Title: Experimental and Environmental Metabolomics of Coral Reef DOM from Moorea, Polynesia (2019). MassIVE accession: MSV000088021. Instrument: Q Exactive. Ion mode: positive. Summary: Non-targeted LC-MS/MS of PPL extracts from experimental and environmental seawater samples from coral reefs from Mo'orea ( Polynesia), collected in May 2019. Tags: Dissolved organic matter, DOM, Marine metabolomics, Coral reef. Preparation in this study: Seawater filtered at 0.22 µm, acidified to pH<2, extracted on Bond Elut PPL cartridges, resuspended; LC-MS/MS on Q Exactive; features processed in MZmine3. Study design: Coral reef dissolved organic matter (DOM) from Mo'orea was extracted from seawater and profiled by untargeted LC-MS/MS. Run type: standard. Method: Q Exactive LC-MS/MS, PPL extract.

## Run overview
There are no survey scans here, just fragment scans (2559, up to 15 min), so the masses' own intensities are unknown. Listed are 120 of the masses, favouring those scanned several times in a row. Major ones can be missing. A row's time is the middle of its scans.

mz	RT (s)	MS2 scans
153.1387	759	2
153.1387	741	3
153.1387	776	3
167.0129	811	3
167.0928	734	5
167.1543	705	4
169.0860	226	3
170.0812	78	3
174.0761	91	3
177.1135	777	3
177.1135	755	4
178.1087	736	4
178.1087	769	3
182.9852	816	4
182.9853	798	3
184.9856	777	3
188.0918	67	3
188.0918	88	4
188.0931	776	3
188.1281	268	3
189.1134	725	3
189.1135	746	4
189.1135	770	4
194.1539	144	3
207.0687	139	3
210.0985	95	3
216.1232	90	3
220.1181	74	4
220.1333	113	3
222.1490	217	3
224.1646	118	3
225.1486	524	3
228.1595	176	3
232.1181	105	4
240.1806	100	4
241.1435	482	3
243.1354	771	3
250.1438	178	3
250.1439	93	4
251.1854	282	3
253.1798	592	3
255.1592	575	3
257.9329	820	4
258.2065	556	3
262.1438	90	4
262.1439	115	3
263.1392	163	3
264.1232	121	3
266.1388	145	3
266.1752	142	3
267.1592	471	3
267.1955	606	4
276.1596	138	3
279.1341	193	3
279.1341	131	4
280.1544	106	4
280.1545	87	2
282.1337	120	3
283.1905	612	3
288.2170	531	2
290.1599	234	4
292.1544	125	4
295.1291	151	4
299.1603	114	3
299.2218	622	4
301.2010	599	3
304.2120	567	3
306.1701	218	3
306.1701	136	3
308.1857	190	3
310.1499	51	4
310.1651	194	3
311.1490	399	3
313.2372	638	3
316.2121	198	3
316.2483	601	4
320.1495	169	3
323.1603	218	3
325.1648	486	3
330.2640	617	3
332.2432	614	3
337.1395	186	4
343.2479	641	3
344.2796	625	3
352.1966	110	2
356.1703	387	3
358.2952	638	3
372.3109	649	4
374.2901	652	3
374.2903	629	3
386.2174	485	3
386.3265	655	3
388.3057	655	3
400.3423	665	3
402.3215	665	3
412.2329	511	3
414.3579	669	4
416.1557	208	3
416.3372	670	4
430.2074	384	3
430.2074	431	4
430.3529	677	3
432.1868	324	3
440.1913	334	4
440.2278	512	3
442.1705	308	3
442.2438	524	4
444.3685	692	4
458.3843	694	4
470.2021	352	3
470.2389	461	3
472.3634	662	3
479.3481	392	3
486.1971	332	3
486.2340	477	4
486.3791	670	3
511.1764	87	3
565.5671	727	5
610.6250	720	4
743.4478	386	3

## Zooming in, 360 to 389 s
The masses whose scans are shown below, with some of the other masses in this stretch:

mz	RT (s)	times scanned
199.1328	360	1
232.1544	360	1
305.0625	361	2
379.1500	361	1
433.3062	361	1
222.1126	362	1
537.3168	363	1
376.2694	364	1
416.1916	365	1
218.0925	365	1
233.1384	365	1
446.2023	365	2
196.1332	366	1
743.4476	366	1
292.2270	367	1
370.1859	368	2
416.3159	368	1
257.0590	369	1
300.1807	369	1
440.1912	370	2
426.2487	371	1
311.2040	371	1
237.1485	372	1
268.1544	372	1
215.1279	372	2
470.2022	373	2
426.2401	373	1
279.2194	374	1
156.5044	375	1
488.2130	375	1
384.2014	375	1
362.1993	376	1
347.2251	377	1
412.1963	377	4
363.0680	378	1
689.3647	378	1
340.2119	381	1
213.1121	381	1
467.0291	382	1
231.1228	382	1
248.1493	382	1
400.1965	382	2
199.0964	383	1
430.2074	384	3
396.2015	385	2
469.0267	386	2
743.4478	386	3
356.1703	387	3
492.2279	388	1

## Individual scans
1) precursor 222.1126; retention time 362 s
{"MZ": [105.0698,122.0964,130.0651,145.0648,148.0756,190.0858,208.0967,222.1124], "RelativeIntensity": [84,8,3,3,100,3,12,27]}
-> Ion formula C12H16NO3+; adduct and structure open. Class: Fatty Acyls.
Fragment ions:
  105.0698: C8H9+
  122.0964: C8H12N+
  148.0756: C9H10NO+
  208.0967: C11H14NO3+
  222.1124: C12H16NO3+ (precursor)

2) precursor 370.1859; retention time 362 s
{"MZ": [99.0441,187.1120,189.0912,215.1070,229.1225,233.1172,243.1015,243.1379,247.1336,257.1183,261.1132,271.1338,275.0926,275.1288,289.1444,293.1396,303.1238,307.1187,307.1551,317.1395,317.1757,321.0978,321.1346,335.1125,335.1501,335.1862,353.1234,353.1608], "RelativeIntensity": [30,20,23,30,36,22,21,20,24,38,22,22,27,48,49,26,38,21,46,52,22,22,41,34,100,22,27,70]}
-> Likely formula C18H24O7 ([M+NH4]+, ion C18H28NO7+).
Fragment ions:
  99.0441: C5H7O2+
  187.1120: C13H15O+
  189.0912: C12H13O2+
  229.1225: C15H17O2+
  233.1172: C14H17O3+
  243.1015: C15H15O3+
  243.1379: C16H19O2+
  247.1336: C15H19O3+
  257.1183: C16H17O3+
  261.1132: C15H17O4+
  271.1338: C17H19O3+
  275.0926: C15H15O5+
  275.1288: C16H19O4+
  289.1444: C17H21O4+
  293.1396: C16H21O5+
  303.1238: C17H19O5+
  307.1187: C16H19O6+
  307.1551: C17H23O5+
  317.1395: C18H21O5+
  335.1501: C18H23O6+

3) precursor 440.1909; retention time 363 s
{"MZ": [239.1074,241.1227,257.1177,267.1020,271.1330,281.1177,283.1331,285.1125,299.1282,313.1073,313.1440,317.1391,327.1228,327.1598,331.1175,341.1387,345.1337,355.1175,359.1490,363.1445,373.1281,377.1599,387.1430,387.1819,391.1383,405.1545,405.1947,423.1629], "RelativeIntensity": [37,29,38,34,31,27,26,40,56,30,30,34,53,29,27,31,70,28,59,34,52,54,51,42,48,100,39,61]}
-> Ion formula C21H30NO9+; adduct and structure open.
Fragment ions:
  239.1074: C16H15O2+
  241.1227: C16H17O2+
  257.1177: C16H17O3+
  271.1330: C17H19O3+
  281.1177: C18H17O3+
  283.1331: C18H19O3+
  299.1282: C18H19O4+
  313.1073: C18H17O5+
  313.1440: C19H21O4+
  317.1391: C18H21O5+
  327.1228: C19H19O5+
  327.1598: C20H23O4+
  331.1175: C18H19O6+
  341.1387: C20H21O5+
  345.1337: C19H21O6+
  355.1175: C20H19O6+
  359.1490: C20H23O6+
  363.1445: C19H23O7+
  373.1281: C20H21O7+
  377.1599: C20H25O7+
  387.1430: C21H23O7+
  391.1383: C20H23O8+
  405.1545: C21H25O8+

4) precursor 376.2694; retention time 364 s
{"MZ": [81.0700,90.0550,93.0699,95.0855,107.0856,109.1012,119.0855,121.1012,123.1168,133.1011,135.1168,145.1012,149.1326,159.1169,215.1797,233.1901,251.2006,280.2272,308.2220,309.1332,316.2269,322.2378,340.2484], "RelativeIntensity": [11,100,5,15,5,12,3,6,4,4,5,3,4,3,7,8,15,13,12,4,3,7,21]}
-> Likely formula C19H37NO6 ([M+H]+, ion C19H38NO6+). Class: Carboxylic acids and derivatives.
Fragment ions:
  81.0700: C6H9+
  90.0550: C3H8NO2+
  93.0699: C7H9+
  95.0855: C7H11+
  107.0856: C8H11+
  109.1012: C8H13+
  121.1012: C9H13+
  133.1011: C10H13+
  135.1168: C10H15+
  149.1326: C11H17+
  215.1797: C16H23+
  233.1901: C16H25O+
  251.2006: C16H27O2+
  280.2272: C17H30NO2+
  308.2220: C18H30NO3+
  322.2378: C19H32NO3+
  340.2484: C19H34NO4+

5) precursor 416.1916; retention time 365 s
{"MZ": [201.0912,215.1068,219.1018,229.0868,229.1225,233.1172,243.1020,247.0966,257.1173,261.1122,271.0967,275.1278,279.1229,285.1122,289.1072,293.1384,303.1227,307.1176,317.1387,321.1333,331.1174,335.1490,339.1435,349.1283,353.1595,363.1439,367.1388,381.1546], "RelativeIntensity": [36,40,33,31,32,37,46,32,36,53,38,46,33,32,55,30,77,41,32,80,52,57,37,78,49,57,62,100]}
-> Likely formula C19H26O9 ([M+NH4]+, ion C19H30NO9+).
Fragment ions:
  201.0912: C13H13O2+
  215.1068: C14H15O2+
  219.1018: C13H15O3+
  233.1172: C14H17O3+
  257.1173: C16H17O3+
  271.0967: C16H15O4+
  275.1278: C16H19O4+
  279.1229: C15H19O5+
  285.1122: C17H17O4+
  289.1072: C16H17O5+
  293.1384: C16H21O5+
  303.1227: C17H19O5+
  307.1176: C16H19O6+
  317.1387: C18H21O5+
  321.1333: C17H21O6+
  331.1174: C18H19O6+
  335.1490: C18H23O6+
  339.1435: C17H23O7+
  349.1283: C18H21O7+
  353.1595: C18H25O7+
  363.1439: C19H23O7+
  367.1388: C18H23O8+
  381.1546: C19H25O8+

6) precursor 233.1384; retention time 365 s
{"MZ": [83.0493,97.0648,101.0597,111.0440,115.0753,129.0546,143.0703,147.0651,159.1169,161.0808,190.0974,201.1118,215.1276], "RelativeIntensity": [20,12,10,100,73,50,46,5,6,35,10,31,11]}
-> Likely formula C11H20O5 ([M+H]+, ion C11H21O5+).
Fragment ions:
  83.0493: C5H7O+
  97.0648: C6H9O+
  101.0597: C5H9O2+
  111.0440: C6H7O2+
  115.0753: C6H11O2+
  129.0546: C6H9O3+
  143.0703: C7H11O3+
  147.0651: C6H11O4+
  161.0808: C7H13O4+
  201.1118: C10H17O4+
  215.1276: C11H19O4+
Ranked candidates for C11H20O5 [M+H]+:
  6-O-(4-hydroxybutyl) 1-O-methyl hexanedioate, COC(=O)CCCCC(=O)OCCCCO (0.15)
  7-(4-hydroxybutoxy)-7-oxoheptanoic acid, O=C(O)CCCCCC(=O)OCCCCO (0.15)
  neopentyl glycol adipate, CC(C)(CO)COC(=O)CCCCC(=O)O (0.03)
  none of these (0.67)

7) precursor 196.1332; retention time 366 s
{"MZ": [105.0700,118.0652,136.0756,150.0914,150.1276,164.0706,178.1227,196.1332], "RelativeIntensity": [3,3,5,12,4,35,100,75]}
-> Ion formula C11H18NO2+; adduct and structure open.
Fragment ions:
  136.0756: C8H10NO+
  150.0914: C9H12NO+
  178.1227: C11H16NO+
  196.1332: C11H18NO2+ (precursor)

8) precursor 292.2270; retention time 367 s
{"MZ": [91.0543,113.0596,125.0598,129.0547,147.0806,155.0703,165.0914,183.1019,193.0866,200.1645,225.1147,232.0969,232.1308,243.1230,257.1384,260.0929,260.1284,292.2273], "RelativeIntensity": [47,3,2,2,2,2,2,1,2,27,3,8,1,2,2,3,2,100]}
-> Likely formula C18H30NO2 ([M]+, ion C18H30NO2+).
Fragment ions:
  91.0543: C7H7+
  113.0596: C6H9O2+
  165.0914: C10H13O2+
  200.1645: C11H22NO2+
  292.2273: C18H30NO2+ (precursor)
Ranked candidates for C18H30NO2 [M]+:
  C[N+](C)(CCCCCCCCC(=O)O)Cc1ccccc1 (in silico) (0.16)
  none of these (0.84)

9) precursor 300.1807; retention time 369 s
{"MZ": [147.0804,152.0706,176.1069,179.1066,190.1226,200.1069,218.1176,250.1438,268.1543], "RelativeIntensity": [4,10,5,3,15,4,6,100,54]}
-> Ion formula C15H26NO5+; adduct and structure open.
Fragment ions:
  147.0804: C10H11O+
  152.0706: C8H10NO2+
  190.1226: C12H16NO+
  218.1176: C13H16NO2+
  250.1438: C14H20NO3+
  268.1543: C14H22NO4+

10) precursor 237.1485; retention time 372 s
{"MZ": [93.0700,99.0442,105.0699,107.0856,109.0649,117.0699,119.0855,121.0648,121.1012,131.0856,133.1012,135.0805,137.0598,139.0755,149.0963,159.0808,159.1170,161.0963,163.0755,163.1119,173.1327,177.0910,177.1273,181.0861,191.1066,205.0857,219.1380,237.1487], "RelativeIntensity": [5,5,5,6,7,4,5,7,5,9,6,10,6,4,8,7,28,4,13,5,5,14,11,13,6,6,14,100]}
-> Likely formula C14H20O3 ([M+H]+, ion C14H21O3+).
Fragment ions:
  93.0700: C7H9+
  99.0442: C5H7O2+
  105.0699: C8H9+
  107.0856: C8H11+
  109.0649: C7H9O+
  117.0699: C9H9+
  119.0855: C9H11+
  121.0648: C8H9O+
  121.1012: C9H13+
  131.0856: C10H11+
  133.1012: C10H13+
  135.0805: C9H11O+
  137.0598: C8H9O2+
  139.0755: C8H11O2+
  149.0963: C10H13O+
  159.0808: C11H11O+
  159.1170: C12H15+
  161.0963: C11H13O+
  163.0755: C10H11O2+
  163.1119: C11H15O+
  173.1327: C13H17+
  177.0910: C11H13O2+
  177.1273: C12H17O+
  181.0861: C10H13O3+
  191.1066: C12H15O2+
  219.1380: C14H19O2+
  237.1487: C14H21O3+ (precursor)

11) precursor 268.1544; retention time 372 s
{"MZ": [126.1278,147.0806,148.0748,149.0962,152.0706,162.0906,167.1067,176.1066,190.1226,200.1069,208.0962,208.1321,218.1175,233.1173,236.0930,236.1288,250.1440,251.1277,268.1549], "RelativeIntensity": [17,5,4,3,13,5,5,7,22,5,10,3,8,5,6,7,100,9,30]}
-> Ion formula C14H22NO4+; adduct and structure open.
Fragment ions:
  126.1278: C8H16N+
  147.0806: C10H11O+
  152.0706: C8H10NO2+
  162.0906: C10H12NO+
  167.1067: C10H15O2+
  176.1066: C11H14NO+
  190.1226: C12H16NO+
  200.1069: C13H14NO+
  208.0962: C11H14NO3+
  218.1175: C13H16NO2+
  233.1173: C14H17O3+
  236.1288: C13H18NO3+
  250.1440: C14H20NO3+
  251.1277: C14H19O4+
  268.1549: C14H22NO4+ (precursor)

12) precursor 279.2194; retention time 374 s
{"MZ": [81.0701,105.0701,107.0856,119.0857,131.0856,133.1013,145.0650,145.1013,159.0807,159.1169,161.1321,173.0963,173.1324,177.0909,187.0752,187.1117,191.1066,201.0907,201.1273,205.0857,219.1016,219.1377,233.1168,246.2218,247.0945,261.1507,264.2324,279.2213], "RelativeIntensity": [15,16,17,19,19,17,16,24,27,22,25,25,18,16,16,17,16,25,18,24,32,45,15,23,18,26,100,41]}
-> Not annotated.

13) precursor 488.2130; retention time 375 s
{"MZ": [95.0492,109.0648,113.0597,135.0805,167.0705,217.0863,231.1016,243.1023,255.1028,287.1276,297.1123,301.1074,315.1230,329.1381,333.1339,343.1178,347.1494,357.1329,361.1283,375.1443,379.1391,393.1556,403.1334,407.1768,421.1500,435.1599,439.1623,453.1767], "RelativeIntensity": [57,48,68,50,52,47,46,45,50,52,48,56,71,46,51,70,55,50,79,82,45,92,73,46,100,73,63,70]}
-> Likely formula C22H30O11 ([M+NH4]+, ion C22H34NO11+).
Fragment ions:
  95.0492: C6H7O+
  109.0648: C7H9O+
  113.0597: C6H9O2+
  135.0805: C9H11O+
  167.0705: C9H11O3+
  217.0863: C13H13O3+
  231.1016: C14H15O3+
  243.1023: C15H15O3+
  329.1381: C19H21O5+
  343.1178: C19H19O6+
  347.1494: C19H23O6+
  357.1329: C20H21O6+
  361.1283: C19H21O7+
  375.1443: C20H23O7+
  379.1391: C19H23O8+
  393.1556: C20H25O8+
  421.1500: C21H25O9+
  453.1767: C22H29O10+

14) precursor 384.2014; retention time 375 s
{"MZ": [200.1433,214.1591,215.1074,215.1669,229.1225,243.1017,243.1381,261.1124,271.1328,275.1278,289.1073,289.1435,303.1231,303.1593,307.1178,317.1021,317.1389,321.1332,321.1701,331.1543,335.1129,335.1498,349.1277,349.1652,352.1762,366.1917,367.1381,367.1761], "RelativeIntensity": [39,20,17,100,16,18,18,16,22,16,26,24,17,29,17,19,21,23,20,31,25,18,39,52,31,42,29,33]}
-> Ion formula C19H30NO7+; adduct and structure open.
Fragment ions:
  200.1433: C14H18N+
  214.1591: C15H20N+
  215.1669: C15H21N+•
  243.1381: C16H19O2+
  271.1328: C17H19O3+
  275.1278: C16H19O4+
  289.1073: C16H17O5+
  289.1435: C17H21O4+
  303.1231: C17H19O5+
  303.1593: C18H23O4+
  307.1178: C16H19O6+
  317.1389: C18H21O5+
  321.1332: C17H21O6+
  321.1701: C18H25O5+
  331.1543: C19H23O5+
  335.1498: C18H23O6+
  349.1652: C19H25O6+
  352.1762: C18H26NO6+
  366.1917: C19H28NO6+
  367.1761: C19H27O7+

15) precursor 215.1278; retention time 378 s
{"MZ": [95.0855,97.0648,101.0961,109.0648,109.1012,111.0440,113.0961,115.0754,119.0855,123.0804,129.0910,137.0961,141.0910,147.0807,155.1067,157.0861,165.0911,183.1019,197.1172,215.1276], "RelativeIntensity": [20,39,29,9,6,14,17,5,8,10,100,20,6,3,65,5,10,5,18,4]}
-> Ion formula C11H19O4+; adduct and structure open.
Fragment ions:
  95.0855: C7H11+
  97.0648: C6H9O+
  101.0961: C6H13O+
  109.0648: C7H9O+
  109.1012: C8H13+
  111.0440: C6H7O2+
  113.0961: C7H13O+
  115.0754: C6H11O2+
  119.0855: C9H11+
  123.0804: C8H11O+
  129.0910: C7H13O2+
  137.0961: C9H13O+
  141.0910: C8H13O2+
  155.1067: C9H15O2+
  157.0861: C8H13O3+
  165.0911: C10H13O2+
  183.1019: C10H15O3+
  197.1172: C11H17O3+
  215.1276: C11H19O4+ (precursor)

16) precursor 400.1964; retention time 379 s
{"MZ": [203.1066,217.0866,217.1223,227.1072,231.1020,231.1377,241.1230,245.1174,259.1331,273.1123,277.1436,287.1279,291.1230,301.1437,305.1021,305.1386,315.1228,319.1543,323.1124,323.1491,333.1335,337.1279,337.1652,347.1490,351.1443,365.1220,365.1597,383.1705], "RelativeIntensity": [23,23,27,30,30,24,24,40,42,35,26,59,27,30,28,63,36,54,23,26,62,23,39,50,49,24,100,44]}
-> Likely formula C19H26O8 ([M+NH4]+, ion C19H30NO8+).
Fragment ions:
  203.1066: C13H15O2+
  217.0866: C13H13O3+
  217.1223: C14H17O2+
  231.1377: C15H19O2+
  241.1230: C16H17O2+
  259.1331: C16H19O3+
  273.1123: C16H17O4+
  277.1436: C16H21O4+
  287.1279: C17H19O4+
  291.1230: C16H19O5+
  301.1437: C18H21O4+
  305.1021: C16H17O6+
  305.1386: C17H21O5+
  315.1228: C18H19O5+
  319.1543: C18H23O5+
  323.1124: C16H19O7+
  323.1491: C17H23O6+
  333.1335: C18H21O6+
  337.1279: C17H21O7+
  337.1652: C18H25O6+
  347.1490: C19H23O6+
  351.1443: C18H23O7+
  365.1597: C19H25O7+
  383.1705: C19H27O8+

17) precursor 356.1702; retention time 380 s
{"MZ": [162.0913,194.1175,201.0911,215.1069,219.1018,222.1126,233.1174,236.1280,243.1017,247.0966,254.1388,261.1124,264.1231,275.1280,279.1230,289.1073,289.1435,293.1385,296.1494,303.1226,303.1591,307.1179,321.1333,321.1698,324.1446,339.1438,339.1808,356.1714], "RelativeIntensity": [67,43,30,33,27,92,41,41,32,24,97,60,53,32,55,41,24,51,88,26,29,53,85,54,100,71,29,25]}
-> Ion formula C17H26NO7+; adduct and structure open.
Fragment ions:
  162.0913: C10H12NO+
  194.1175: C11H16NO2+
  215.1069: C14H15O2+
  219.1018: C13H15O3+
  222.1126: C12H16NO3+
  233.1174: C14H17O3+
  236.1280: C13H18NO3+
  243.1017: C15H15O3+
  247.0966: C14H15O4+
  254.1388: C13H20NO4+
  261.1124: C15H17O4+
  264.1231: C14H18NO4+
  275.1280: C16H19O4+
  279.1230: C15H19O5+
  289.1073: C16H17O5+
  293.1385: C16H21O5+
  296.1494: C15H22NO5+
  303.1226: C17H19O5+
  307.1179: C16H19O6+
  321.1333: C17H21O6+
  324.1446: C16H22NO6+
  339.1438: C17H23O7+
  356.1714: C17H26NO7+ (precursor)

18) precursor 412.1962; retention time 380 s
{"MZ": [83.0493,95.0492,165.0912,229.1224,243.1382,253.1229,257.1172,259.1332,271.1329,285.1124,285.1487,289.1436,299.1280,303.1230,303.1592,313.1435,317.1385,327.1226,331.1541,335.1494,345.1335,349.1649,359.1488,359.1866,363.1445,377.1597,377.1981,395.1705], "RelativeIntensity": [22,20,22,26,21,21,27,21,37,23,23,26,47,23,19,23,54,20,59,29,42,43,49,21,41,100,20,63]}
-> Likely formula C20H26O8 ([M+NH4]+, ion C20H30NO8+).
Fragment ions:
  83.0493: C5H7O+
  95.0492: C6H7O+
  165.0912: C10H13O2+
  229.1224: C15H17O2+
  243.1382: C16H19O2+
  253.1229: C17H17O2+
  259.1332: C16H19O3+
  271.1329: C17H19O3+
  285.1124: C17H17O4+
  285.1487: C18H21O3+
  289.1436: C17H21O4+
  299.1280: C18H19O4+
  303.1230: C17H19O5+
  303.1592: C18H23O4+
  313.1435: C19H21O4+
  317.1385: C18H21O5+
  327.1226: C19H19O5+
  331.1541: C19H23O5+
  335.1494: C18H23O6+
  345.1335: C19H21O6+
  349.1649: C19H25O6+
  359.1488: C20H23O6+
  363.1445: C19H23O7+
  377.1597: C20H25O7+
  395.1705: C20H27O8+

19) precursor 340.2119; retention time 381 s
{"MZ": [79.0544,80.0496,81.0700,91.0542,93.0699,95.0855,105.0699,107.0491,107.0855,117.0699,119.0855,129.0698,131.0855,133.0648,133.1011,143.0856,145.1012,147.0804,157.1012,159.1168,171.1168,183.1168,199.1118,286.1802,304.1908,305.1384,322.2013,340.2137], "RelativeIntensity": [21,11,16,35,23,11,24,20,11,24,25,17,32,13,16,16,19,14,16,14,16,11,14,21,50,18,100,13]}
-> Ion formula C18H30NO5+; adduct and structure open.
Fragment ions:
  79.0544: C6H7+
  80.0496: C5H6N+
  81.0700: C6H9+
  91.0542: C7H7+
  93.0699: C7H9+
  95.0855: C7H11+
  105.0699: C8H9+
  107.0491: C7H7O+
  107.0855: C8H11+
  117.0699: C9H9+
  119.0855: C9H11+
  129.0698: C10H9+
  131.0855: C10H11+
  133.0648: C9H9O+
  133.1011: C10H13+
  143.0856: C11H11+
  145.1012: C11H13+
  147.0804: C10H11O+
  157.1012: C12H13+
  159.1168: C12H15+
  171.1168: C13H15+
  183.1168: C14H15+
  286.1802: C18H24NO2+
  304.1908: C18H26NO3+
  322.2013: C18H28NO4+
  340.2137: C18H30NO5+ (precursor)

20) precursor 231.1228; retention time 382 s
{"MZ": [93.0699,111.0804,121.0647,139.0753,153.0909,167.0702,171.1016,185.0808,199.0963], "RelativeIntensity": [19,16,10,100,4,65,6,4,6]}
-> Likely formula C11H18O5 ([M+H]+, ion C11H19O5+).
Fragment ions:
  93.0699: C7H9+
  111.0804: C7H11O+
  121.0647: C8H9O+
  139.0753: C8H11O2+
  167.0702: C9H11O3+
  171.1016: C9H15O3+
  185.0808: C9H13O4+
  199.0963: C10H15O4+
Ranked candidates for C11H18O5 [M+H]+:
  dimethyl 4-oxononanedioate, COC(=O)CCCCC(=O)CCC(=O)OC (0.18)
  none of these (0.82)

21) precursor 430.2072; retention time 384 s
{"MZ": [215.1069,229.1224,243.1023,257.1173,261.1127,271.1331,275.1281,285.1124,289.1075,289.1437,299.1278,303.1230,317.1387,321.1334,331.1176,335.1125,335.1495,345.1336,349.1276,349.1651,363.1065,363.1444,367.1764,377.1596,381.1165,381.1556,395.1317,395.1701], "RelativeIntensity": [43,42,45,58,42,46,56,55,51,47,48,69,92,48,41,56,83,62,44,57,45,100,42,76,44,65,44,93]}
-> Likely formula C20H28O9 ([M+NH4]+, ion C20H32NO9+).
Fragment ions:
  215.1069: C14H15O2+
  229.1224: C15H17O2+
  271.1331: C17H19O3+
  285.1124: C17H17O4+
  289.1437: C17H21O4+
  299.1278: C18H19O4+
  303.1230: C17H19O5+
  317.1387: C18H21O5+
  321.1334: C17H21O6+
  331.1176: C18H19O6+
  335.1125: C17H19O7+
  335.1495: C18H23O6+
  345.1336: C19H21O6+
  349.1276: C18H21O7+
  349.1651: C19H25O6+
  363.1444: C19H23O7+
  367.1764: C19H27O7+
  377.1596: C20H25O7+
  381.1556: C19H25O8+
  395.1701: C20H27O8+

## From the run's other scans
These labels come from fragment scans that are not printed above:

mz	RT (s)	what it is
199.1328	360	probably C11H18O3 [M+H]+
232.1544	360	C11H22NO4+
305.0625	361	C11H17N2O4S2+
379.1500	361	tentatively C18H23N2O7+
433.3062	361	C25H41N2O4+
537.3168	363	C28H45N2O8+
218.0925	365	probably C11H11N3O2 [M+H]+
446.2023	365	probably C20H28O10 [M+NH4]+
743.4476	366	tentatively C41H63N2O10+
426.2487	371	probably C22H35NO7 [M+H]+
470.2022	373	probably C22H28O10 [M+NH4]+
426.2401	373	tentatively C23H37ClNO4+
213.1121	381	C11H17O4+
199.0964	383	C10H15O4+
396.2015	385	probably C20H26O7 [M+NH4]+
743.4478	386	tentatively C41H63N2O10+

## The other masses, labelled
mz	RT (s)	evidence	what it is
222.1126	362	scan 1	C12H16NO3+
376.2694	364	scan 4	probably C19H37NO6 [M+H]+
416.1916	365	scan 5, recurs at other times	probably C19H26O9 [M+NH4]+ (perhaps background, or a peak's tail)
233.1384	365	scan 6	probably C11H20O5 [M+H]+
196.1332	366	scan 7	C11H18NO2+
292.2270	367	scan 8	probably C18H30NO2 [M]+
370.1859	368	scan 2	probably C18H24O7 [M+NH4]+
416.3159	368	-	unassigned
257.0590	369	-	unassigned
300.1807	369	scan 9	C15H26NO5+
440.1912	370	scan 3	C21H30NO9+
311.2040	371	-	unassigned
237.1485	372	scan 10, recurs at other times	probably C14H20O3 [M+H]+ (perhaps background, or a peak's tail)
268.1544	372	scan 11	C14H22NO4+
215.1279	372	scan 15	C11H19O4+
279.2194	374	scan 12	unassigned
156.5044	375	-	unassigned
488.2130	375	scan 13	probably C22H30O11 [M+NH4]+
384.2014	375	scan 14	C19H30NO7+
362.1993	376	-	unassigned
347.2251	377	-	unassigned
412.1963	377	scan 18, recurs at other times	probably C20H26O8 [M+NH4]+ (perhaps background, or a peak's tail)
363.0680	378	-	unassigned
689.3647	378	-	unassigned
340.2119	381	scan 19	C18H30NO5+
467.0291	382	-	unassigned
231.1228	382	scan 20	probably C11H18O5 [M+H]+
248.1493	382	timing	probably [M+NH4]+ of the molecule that gives 231.1228 (C11H18O5)
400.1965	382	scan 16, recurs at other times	probably C19H26O8 [M+NH4]+ (perhaps background, or a peak's tail)
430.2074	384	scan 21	probably C20H28O9 [M+NH4]+
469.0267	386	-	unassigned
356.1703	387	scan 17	C17H26NO7+
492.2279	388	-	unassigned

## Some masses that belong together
- At 382 s, 2 masses probably come from one molecule, C11H18O5: 231.1228 [M+H]+ and 248.1493 [M+NH4]+.